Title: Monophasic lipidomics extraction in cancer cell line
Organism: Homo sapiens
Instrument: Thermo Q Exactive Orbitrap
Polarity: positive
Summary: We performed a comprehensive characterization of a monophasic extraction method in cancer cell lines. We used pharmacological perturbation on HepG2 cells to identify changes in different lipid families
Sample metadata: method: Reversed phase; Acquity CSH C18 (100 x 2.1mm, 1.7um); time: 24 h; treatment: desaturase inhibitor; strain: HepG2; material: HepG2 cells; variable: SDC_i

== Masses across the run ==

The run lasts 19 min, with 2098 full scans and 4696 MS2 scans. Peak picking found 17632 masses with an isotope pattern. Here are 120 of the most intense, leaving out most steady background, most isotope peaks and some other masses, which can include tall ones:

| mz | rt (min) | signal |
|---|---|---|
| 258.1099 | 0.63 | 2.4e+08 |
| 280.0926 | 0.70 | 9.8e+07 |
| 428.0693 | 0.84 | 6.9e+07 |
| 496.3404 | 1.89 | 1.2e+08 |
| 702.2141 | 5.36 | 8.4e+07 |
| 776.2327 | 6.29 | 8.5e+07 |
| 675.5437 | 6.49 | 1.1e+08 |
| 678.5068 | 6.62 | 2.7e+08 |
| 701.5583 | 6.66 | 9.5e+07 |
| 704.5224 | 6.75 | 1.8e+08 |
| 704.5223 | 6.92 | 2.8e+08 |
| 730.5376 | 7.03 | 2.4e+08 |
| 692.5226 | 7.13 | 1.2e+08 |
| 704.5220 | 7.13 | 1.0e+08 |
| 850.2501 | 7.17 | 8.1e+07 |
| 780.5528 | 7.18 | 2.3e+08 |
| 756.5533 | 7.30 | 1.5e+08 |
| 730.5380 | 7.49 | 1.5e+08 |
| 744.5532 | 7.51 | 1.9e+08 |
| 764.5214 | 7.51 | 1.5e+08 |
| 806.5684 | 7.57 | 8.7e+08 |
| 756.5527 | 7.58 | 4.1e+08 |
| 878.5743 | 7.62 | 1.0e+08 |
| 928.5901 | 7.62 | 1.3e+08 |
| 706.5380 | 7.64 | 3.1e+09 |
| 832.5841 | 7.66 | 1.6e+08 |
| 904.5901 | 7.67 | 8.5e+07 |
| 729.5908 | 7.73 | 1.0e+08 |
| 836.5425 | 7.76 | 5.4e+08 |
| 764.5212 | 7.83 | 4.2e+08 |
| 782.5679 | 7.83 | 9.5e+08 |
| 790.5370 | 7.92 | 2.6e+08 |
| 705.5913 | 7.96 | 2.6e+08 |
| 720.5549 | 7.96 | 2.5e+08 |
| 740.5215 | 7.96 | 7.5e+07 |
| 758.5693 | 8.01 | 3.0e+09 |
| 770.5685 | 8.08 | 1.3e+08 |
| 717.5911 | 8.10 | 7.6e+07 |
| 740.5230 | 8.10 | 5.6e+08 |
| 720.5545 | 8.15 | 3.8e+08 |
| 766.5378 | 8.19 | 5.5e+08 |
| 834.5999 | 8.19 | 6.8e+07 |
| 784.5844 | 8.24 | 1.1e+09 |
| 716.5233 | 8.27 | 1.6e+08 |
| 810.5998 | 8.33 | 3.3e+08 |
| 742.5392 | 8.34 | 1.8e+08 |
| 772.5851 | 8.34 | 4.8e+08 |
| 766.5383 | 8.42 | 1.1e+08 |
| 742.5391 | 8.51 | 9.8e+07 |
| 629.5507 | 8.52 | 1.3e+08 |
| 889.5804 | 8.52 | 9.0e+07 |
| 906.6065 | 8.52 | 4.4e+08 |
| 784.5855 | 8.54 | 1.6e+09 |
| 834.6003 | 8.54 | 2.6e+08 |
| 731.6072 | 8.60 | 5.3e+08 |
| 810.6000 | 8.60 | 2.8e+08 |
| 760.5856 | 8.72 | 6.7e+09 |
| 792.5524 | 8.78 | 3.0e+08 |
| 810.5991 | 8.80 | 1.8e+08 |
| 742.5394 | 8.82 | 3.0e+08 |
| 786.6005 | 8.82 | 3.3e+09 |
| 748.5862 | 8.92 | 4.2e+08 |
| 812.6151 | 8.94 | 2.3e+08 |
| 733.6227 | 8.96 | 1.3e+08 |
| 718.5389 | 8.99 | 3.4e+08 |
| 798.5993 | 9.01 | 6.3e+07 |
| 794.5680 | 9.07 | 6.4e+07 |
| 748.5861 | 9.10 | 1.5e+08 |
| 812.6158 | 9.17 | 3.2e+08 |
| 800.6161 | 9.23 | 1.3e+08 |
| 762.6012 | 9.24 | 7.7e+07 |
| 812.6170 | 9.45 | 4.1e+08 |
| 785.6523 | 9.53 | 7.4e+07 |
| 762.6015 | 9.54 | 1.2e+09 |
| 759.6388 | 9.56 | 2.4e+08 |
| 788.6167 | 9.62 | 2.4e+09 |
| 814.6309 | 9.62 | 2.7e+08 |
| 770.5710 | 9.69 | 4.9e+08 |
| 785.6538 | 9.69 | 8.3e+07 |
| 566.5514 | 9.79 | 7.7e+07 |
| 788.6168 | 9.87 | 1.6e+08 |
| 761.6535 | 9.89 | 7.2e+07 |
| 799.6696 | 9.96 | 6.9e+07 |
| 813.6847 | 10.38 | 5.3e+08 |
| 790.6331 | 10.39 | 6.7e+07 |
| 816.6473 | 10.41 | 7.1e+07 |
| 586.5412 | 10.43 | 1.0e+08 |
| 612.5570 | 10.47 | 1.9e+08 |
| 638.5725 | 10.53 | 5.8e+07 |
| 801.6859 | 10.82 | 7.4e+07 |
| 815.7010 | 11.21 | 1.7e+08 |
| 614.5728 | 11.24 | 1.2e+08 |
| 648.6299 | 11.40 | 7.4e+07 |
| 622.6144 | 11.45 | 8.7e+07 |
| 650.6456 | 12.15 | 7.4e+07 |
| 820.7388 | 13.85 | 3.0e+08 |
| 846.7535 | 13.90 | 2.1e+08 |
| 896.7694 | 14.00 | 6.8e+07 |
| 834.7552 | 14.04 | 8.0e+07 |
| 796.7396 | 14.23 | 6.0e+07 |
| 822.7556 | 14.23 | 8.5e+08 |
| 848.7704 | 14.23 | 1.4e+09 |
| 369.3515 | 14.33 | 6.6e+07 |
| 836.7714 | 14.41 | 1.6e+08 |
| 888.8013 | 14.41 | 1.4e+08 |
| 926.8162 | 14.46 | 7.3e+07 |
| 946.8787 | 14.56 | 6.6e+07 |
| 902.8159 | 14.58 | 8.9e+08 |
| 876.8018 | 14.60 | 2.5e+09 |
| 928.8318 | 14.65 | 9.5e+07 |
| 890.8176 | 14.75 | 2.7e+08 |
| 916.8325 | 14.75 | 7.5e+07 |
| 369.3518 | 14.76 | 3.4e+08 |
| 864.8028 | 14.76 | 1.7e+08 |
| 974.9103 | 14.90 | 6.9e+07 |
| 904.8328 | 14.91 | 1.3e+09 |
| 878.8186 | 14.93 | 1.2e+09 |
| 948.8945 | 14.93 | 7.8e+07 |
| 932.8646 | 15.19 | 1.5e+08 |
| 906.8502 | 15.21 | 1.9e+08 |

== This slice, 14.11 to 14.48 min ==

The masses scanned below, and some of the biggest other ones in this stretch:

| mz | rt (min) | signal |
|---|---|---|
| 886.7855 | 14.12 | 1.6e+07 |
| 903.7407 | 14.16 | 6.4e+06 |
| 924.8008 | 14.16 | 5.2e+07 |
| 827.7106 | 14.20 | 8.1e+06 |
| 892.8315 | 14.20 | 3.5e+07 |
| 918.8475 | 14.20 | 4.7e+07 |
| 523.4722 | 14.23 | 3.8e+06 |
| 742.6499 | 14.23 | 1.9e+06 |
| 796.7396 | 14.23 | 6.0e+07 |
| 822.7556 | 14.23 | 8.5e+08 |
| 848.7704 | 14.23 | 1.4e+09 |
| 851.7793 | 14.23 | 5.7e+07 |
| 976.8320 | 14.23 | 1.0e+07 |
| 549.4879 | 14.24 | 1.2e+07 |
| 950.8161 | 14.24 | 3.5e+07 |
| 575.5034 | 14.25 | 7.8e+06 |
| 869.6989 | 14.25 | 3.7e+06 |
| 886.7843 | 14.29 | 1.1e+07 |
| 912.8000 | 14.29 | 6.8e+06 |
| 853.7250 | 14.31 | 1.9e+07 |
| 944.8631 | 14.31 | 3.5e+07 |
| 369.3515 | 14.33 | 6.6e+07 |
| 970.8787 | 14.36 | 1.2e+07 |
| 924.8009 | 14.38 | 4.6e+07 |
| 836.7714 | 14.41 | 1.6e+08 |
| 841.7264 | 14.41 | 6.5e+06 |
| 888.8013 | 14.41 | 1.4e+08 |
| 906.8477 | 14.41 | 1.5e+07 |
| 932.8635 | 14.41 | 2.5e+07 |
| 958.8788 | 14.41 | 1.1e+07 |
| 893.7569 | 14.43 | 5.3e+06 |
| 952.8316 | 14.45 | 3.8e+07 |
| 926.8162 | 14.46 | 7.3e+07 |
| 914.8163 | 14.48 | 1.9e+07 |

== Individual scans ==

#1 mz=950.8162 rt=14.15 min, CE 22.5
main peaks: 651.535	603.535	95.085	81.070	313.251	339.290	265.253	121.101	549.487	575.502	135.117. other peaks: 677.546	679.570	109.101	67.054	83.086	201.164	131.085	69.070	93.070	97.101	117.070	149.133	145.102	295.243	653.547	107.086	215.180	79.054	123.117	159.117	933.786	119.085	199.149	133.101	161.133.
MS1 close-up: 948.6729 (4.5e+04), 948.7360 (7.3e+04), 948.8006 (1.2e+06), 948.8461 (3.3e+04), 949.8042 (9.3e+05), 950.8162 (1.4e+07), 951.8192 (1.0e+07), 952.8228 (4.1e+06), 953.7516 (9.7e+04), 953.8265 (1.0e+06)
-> Level 3: TG 58:7 | C61H104O6 | [M+NH4]+. Only the total of carbons and double bonds is known.
Assigned peaks:
- 67.054 = C5H7+
- 69.070 = C5H9+
- 79.054 = C6H7+
- 81.070 = C6H9+
- 83.086 = C6H11+
- 93.070 = C7H9+
- 95.085 = C7H11+
- 97.101 = C7H13+
- 107.086 = C8H11+
- 109.101 = C8H13+
- 117.070 = C9H9+
- 119.085 = C9H11+
- 121.101 = C9H13+
- 123.117 = C9H15+
- 131.085 = C10H11+
- 133.101 = C10H13+
- 135.117 = C10H15+
- 145.102 = C11H13+
- 149.133 = C11H17+
- 159.117 = C12H15+
- 161.133 = C12H17+
- 199.149 = C15H19+
- 201.164 = C15H21+
- 215.180 = C16H23+
- 265.253 = C18H33O+
- 295.243 = C22H31+
- 313.251 = C22H33O+
- 339.290 = C21H39O3+
- 549.487 = C35H65O4+
- 575.502 = C37H67O4+
- 603.535 = C39H71O4+
- 651.535 = C43H71O4+
- 653.547 = C43H73O4+
- 677.546 = C45H73O4+
- 679.570 = C45H75O4+
- 933.786 = C61H105O6+

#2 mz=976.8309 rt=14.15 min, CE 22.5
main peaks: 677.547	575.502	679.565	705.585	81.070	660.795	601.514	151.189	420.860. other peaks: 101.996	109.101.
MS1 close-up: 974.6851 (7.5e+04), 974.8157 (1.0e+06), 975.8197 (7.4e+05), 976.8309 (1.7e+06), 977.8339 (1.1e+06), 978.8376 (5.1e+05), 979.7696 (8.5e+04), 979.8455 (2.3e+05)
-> [M+NH4]+ of TG 60:8, C63H106O6 (rule-based lipid annotation).
Assigned peaks:
- 81.070 = C6H9+
- 109.101 = C8H13+
- 575.502 = C37H67O4+
- 677.547 = C45H73O4+
- 679.565 = C45H75O4+
- 705.585 = C47H77O4+

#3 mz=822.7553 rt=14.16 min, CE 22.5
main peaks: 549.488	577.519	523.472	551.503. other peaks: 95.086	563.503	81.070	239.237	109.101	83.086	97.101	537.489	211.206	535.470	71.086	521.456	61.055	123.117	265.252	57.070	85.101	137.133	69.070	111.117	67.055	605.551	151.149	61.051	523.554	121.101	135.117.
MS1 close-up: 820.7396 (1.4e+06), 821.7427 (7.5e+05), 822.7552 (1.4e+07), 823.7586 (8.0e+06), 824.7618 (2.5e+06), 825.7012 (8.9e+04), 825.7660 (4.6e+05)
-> [M+NH4]+ of TG 48:1, C51H96O6 (rule-based lipid annotation). Sum composition; the individual chains are not resolved.
Assigned peaks:
- 57.070 = C4H9+
- 71.086 = C5H11+
- 81.070 = C6H9+
- 83.086 = C6H11+
- 95.086 = C7H11+
- 97.101 = C7H13+
- 109.101 = C8H13+
- 123.117 = C9H15+
- 211.206 = C14H27O+
- 239.237 = C16H31O+
- 265.252 = C18H33O+
- 521.456 = C33H61O4+
- 523.472 = C33H63O4+
- 535.470 = C34H63O4+
- 537.489 = C34H65O4+
- 549.488 = C35H65O4+
- 551.503 = C35H67O4+
- 563.503 = C36H67O4+
- 577.519 = C37H69O4+

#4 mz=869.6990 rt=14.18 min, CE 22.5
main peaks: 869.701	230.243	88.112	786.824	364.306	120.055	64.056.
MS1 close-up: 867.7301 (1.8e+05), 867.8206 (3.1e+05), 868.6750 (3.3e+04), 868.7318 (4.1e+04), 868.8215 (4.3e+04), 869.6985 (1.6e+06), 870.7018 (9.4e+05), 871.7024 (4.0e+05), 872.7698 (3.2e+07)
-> Ion formula C53H98KO6+; adduct and structure open. This ion alone may not settle the call.

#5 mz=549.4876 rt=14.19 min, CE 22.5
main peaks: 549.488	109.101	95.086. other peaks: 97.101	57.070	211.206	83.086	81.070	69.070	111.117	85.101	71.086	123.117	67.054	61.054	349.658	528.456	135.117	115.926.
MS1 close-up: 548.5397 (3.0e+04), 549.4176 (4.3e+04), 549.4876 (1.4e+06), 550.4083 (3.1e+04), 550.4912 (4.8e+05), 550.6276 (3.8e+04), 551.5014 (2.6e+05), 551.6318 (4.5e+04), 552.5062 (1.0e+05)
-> Elutes with scan 1, whose fragments include this mass, so it may be a piece broken off in the ion source. Going by this scan only: Ion C35H65O4+, likely [M+H-H2O]+ of C35H66O5; structure open. Confidence 0.96. Class: Glycerolipids.
Assigned peaks:
- 57.070 = C4H9+
- 67.054 = C5H7+
- 69.070 = C5H9+
- 71.086 = C5H11+
- 81.070 = C6H9+
- 83.086 = C6H11+
- 85.101 = C6H13+
- 95.086 = C7H11+
- 97.101 = C7H13+
- 109.101 = C8H13+
- 111.117 = C8H15+
- 123.117 = C9H15+
- 135.117 = C10H15+
- 211.206 = C14H27O+
- 549.488 = C35H65O4+ (precursor)

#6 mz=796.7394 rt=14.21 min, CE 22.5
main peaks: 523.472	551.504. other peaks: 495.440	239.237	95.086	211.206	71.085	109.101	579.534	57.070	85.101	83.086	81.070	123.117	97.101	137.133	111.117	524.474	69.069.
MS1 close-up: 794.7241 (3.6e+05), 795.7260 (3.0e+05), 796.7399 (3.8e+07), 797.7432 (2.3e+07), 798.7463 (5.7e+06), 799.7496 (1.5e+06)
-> Lipid: TG 46:0 (C49H94O6, [M+NH4]+).
Assigned peaks:
- 71.085 = C5H11+
- 95.086 = C7H11+
- 109.101 = C8H13+
- 211.206 = C14H27O+
- 239.237 = C16H31O+
- 495.440 = C31H59O4+
- 523.472 = C33H63O4+
- 551.504 = C35H67O4+

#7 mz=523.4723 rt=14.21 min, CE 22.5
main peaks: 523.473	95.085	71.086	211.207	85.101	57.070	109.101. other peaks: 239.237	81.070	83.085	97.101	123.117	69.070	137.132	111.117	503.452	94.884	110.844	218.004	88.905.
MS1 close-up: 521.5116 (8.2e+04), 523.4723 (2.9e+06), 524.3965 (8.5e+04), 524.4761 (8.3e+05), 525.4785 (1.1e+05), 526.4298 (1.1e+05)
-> Appears at about the same time as scan 3, whose fragments include this mass, so it may be a piece broken off in the ion source. From this scan alone: Ion C33H63O4+, likely [M+H-H2O]+ of C33H64O5; structure open. Confidence 0.93. Class: Glycerolipids.
Assigned peaks:
- 57.070 = C4H9+
- 69.070 = C5H9+
- 71.086 = C5H11+
- 81.070 = C6H9+
- 83.085 = C6H11+
- 85.101 = C6H13+
- 95.085 = C7H11+
- 97.101 = C7H13+
- 109.101 = C8H13+
- 111.117 = C8H15+
- 123.117 = C9H15+
- 137.132 = C10H17+
- 211.207 = C14H27O+
- 239.237 = C16H31O+
- 523.473 = C33H63O4+ (precursor)

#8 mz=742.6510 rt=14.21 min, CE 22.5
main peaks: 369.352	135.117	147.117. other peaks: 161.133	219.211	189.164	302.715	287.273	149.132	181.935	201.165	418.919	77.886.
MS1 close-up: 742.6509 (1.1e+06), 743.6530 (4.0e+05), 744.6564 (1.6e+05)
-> Lipid: CE 24:6 (C51H80O2, [M+NH4]+).
Assigned peaks:
- 135.117 = C10H15+
- 147.117 = C11H15+
- 161.133 = C12H17+
- 369.352 = C27H45+

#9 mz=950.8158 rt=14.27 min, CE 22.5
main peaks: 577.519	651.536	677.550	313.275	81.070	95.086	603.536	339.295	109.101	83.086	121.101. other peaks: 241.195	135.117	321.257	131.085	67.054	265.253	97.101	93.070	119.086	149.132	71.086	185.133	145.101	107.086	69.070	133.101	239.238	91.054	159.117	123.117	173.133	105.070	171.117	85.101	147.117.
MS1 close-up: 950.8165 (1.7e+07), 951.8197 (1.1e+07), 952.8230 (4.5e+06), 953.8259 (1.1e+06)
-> Lipid: TG 58:7 (C61H104O6, [M+NH4]+). Only the total of carbons and double bonds is known.
Assigned peaks:
- 67.054 = C5H7+
- 69.070 = C5H9+
- 71.086 = C5H11+
- 81.070 = C6H9+
- 83.086 = C6H11+
- 85.101 = C6H13+
- 91.054 = C7H7+
- 93.070 = C7H9+
- 95.086 = C7H11+
- 97.101 = C7H13+
- 105.070 = C8H9+
- 107.086 = C8H11+
- 109.101 = C8H13+
- 119.086 = C9H11+
- 121.101 = C9H13+
- 123.117 = C9H15+
- 131.085 = C10H11+
- 133.101 = C10H13+
- 135.117 = C10H15+
- 145.101 = C11H13+
- 147.117 = C11H15+
- 149.132 = C11H17+
- 159.117 = C12H15+
- 171.117 = C13H15+
- 173.133 = C13H17+
- 185.133 = C14H17+
- 239.238 = C16H31O+
- 241.195 = C18H25+
- 265.253 = C18H33O+
- 313.275 = C19H37O3+
- 321.257 = C24H33+
- 577.519 = C37H69O4+
- 603.536 = C39H71O4+
- 651.536 = C43H71O4+
- 677.550 = C45H73O4+

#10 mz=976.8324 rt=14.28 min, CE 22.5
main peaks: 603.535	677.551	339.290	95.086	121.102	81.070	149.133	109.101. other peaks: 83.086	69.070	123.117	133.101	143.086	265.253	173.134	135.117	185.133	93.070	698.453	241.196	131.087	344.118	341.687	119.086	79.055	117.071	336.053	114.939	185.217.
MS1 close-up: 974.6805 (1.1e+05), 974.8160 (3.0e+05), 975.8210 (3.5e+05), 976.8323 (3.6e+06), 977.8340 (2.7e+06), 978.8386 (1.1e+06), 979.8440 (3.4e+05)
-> Lipid: TG 60:8 (C63H106O6, [M+NH4]+). Sum composition; the individual chains are not resolved.
Assigned peaks:
- 69.070 = C5H9+
- 79.055 = C6H7+
- 81.070 = C6H9+
- 83.086 = C6H11+
- 93.070 = C7H9+
- 95.086 = C7H11+
- 109.101 = C8H13+
- 117.071 = C9H9+
- 119.086 = C9H11+
- 121.102 = C9H13+
- 123.117 = C9H15+
- 131.087 = C10H11+
- 133.101 = C10H13+
- 135.117 = C10H15+
- 143.086 = C11H11+
- 149.133 = C11H17+
- 185.133 = C14H17+
- 241.196 = C18H25+
- 265.253 = C18H33O+
- 339.290 = C21H39O3+
- 603.535 = C39H71O4+
- 677.551 = C45H73O4+

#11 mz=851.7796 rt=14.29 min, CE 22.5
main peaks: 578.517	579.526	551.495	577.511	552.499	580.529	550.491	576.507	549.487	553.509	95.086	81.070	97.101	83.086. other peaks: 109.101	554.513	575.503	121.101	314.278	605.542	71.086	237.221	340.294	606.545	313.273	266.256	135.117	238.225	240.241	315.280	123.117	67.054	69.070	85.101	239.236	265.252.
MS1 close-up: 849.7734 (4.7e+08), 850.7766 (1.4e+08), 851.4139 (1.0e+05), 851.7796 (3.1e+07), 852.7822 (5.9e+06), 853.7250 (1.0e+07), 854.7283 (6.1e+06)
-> Ion formula C52H103N2O6+; adduct and structure open. This ion alone may not settle the call. Confidence 0.96.
Assigned peaks:
- 67.054 = C5H7+
- 69.070 = C5H9+
- 71.086 = C5H11+
- 81.070 = C6H9+
- 83.086 = C6H11+
- 85.101 = C6H13+
- 95.086 = C7H11+
- 97.101 = C7H13+
- 109.101 = C8H13+
- 121.101 = C9H13+
- 123.117 = C9H15+
- 135.117 = C10H15+
- 237.221 = C16H29O+
- 239.236 = C16H31O+
- 265.252 = C18H33O+
- 313.273 = C19H37O3+
- 315.280 = C21H35N2+
- 549.487 = C35H65O4+
- 552.499 = C34H66NO4+
- 554.513 = C34H68NO4+
- 578.517 = C36H68NO4+
- 580.529 = C36H70NO4+
- 606.545 = C38H72NO4+

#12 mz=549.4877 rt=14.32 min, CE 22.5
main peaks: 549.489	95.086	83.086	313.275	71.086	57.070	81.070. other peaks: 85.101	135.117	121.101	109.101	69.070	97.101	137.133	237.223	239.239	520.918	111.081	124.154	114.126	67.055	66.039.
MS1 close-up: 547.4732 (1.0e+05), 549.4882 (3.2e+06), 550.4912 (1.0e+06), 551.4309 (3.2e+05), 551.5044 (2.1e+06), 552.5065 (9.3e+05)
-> Elutes with scan 1, which has this ion among its fragments, so it may be a piece formed before the scan. Without that clue: Ion C35H65O4+, likely [M+H-H2O]+ of C35H66O5; structure open. Confidence 0.93. Class: Glycerolipids.
Assigned peaks:
- 57.070 = C4H9+
- 67.055 = C5H7+
- 69.070 = C5H9+
- 71.086 = C5H11+
- 81.070 = C6H9+
- 83.086 = C6H11+
- 85.101 = C6H13+
- 95.086 = C7H11+
- 97.101 = C7H13+
- 109.101 = C8H13+
- 111.081 = C7H11O+
- 121.101 = C9H13+
- 135.117 = C10H15+
- 137.133 = C10H17+
- 237.223 = C16H29O+
- 313.275 = C19H37O3+
- 549.489 = C35H65O4+ (precursor)

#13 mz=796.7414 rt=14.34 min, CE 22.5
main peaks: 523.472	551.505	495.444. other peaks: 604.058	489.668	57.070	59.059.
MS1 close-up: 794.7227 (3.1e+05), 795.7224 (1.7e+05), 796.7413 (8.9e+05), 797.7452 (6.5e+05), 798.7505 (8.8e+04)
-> [M+NH4]+ of TG 46:0, C49H94O6 (rule-based lipid annotation).
Assigned peaks:
- 57.070 = C4H9+
- 495.444 = C31H59O4+
- 523.472 = C33H63O4+
- 551.505 = C35H67O4+

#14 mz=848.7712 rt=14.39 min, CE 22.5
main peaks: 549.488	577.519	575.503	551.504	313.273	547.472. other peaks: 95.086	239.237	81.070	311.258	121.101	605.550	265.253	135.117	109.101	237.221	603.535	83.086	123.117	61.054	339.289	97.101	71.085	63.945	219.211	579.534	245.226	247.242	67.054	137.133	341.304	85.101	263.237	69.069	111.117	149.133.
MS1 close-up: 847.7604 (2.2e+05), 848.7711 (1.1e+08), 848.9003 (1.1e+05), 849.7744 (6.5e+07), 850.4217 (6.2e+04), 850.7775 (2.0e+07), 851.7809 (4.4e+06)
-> This mass peaks at the same time as that of scan 4, and the two masses fit one molecule, C53H98O6, as [M+K]+ there and [M+NH4]+ here. [M+NH4]+ of TG 50:2, C53H98O6 (rule-based lipid annotation).
Assigned peaks:
- 71.085 = C5H11+
- 81.070 = C6H9+
- 83.086 = C6H11+
- 95.086 = C7H11+
- 97.101 = C7H13+
- 109.101 = C8H13+
- 121.101 = C9H13+
- 123.117 = C9H15+
- 135.117 = C10H15+
- 219.211 = C16H27+
- 237.221 = C16H29O+
- 239.237 = C16H31O+
- 245.226 = C18H29+
- 265.253 = C18H33O+
- 311.258 = C19H35O3+
- 313.273 = C19H37O3+
- 339.289 = C21H39O3+
- 547.472 = C35H63O4+
- 549.488 = C35H65O4+
- 551.504 = C35H67O4+
- 575.503 = C37H67O4+
- 577.519 = C37H69O4+
- 579.534 = C37H71O4+
- 603.535 = C39H71O4+
- 605.550 = C39H73O4+

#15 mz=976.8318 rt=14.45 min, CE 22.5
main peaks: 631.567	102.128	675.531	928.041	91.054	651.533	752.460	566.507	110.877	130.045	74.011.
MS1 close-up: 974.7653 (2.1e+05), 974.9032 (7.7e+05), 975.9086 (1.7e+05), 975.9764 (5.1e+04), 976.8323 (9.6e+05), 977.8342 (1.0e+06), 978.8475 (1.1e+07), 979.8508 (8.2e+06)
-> Ion formula C63H110NO6+; adduct and structure open. Confidence 0.92. Class: Glycerolipids.
Assigned peaks:
- 91.054 = C7H7+
- 566.507 = C39H66O2+•
- 631.567 = C41H75O4+
- 651.533 = C43H71O4+
- 675.531 = C45H71O4+

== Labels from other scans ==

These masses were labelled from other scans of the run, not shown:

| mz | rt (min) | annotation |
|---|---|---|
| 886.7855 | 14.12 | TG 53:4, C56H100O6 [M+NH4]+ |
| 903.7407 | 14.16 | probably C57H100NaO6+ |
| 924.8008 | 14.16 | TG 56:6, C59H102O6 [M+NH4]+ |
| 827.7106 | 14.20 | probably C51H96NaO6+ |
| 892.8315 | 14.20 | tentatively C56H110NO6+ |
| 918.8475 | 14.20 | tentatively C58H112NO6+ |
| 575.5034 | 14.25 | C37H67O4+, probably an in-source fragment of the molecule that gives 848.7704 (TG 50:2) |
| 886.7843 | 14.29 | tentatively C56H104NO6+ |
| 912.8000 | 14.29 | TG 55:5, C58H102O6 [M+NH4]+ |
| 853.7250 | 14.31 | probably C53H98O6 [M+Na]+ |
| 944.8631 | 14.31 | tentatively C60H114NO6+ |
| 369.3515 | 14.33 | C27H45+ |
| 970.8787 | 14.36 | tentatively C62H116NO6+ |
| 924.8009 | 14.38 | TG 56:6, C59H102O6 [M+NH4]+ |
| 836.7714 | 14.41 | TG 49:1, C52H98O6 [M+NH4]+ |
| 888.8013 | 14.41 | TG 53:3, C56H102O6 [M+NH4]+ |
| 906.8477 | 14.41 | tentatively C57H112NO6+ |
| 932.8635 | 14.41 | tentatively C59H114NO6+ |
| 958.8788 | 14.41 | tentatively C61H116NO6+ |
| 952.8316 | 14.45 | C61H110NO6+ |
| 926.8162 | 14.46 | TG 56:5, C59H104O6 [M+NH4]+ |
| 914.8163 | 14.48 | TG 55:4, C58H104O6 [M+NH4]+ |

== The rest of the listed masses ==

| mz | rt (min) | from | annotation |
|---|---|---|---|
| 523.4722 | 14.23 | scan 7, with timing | C33H63O4+, probably an in-source fragment of the molecule that gives 822.7556 (TG 48:1) |
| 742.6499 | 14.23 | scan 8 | CE 24:6, C51H80O2 [M+NH4]+ |
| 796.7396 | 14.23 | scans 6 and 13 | TG 46:0, C49H94O6 [M+NH4]+ |
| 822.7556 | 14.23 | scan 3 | TG 48:1, C51H96O6 [M+NH4]+ |
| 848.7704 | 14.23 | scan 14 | TG 50:2, C53H98O6 [M+NH4]+ |
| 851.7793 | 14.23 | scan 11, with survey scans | probably an isotope peak of 848.7704, and not the ion that its scan alone suggests |
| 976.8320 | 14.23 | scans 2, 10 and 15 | TG 60:8, C63H106O6 [M+NH4]+ |
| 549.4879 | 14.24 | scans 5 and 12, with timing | C35H65O4+, probably an in-source fragment of the molecule that gives 848.7704 (TG 50:2) |
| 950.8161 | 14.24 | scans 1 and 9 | TG 58:7, C61H104O6 [M+NH4]+ |
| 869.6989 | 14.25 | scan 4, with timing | probably [M+K]+ of the molecule that gives 848.7704 (TG 50:2) |
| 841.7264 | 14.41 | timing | probably [M+Na]+ of the molecule that gives 836.7714 (TG 49:1) |
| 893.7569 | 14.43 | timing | probably [M+Na]+ of the molecule that gives 888.8013 (TG 53:3) |

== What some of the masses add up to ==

- At 14.23 min, 4 masses probably come from one molecule, TG 50:2 (C53H98O6): 848.7704 [M+NH4]+, 869.6989 [M+K]+, 549.4879 fragment and 575.5034 fragment.
- At 14.23 min, 2 masses probably come from one molecule, TG 48:1 (C51H96O6): 822.7556 [M+NH4]+ and 523.4722 fragment.
- At 14.41 min, 2 masses probably come from one molecule, TG 49:1 (C52H98O6): 836.7714 [M+NH4]+ and 841.7264 [M+Na]+.
- At 14.41 min, 2 masses probably come from one molecule, TG 53:3 (C56H102O6): 888.8013 [M+NH4]+ and 893.7569 [M+Na]+.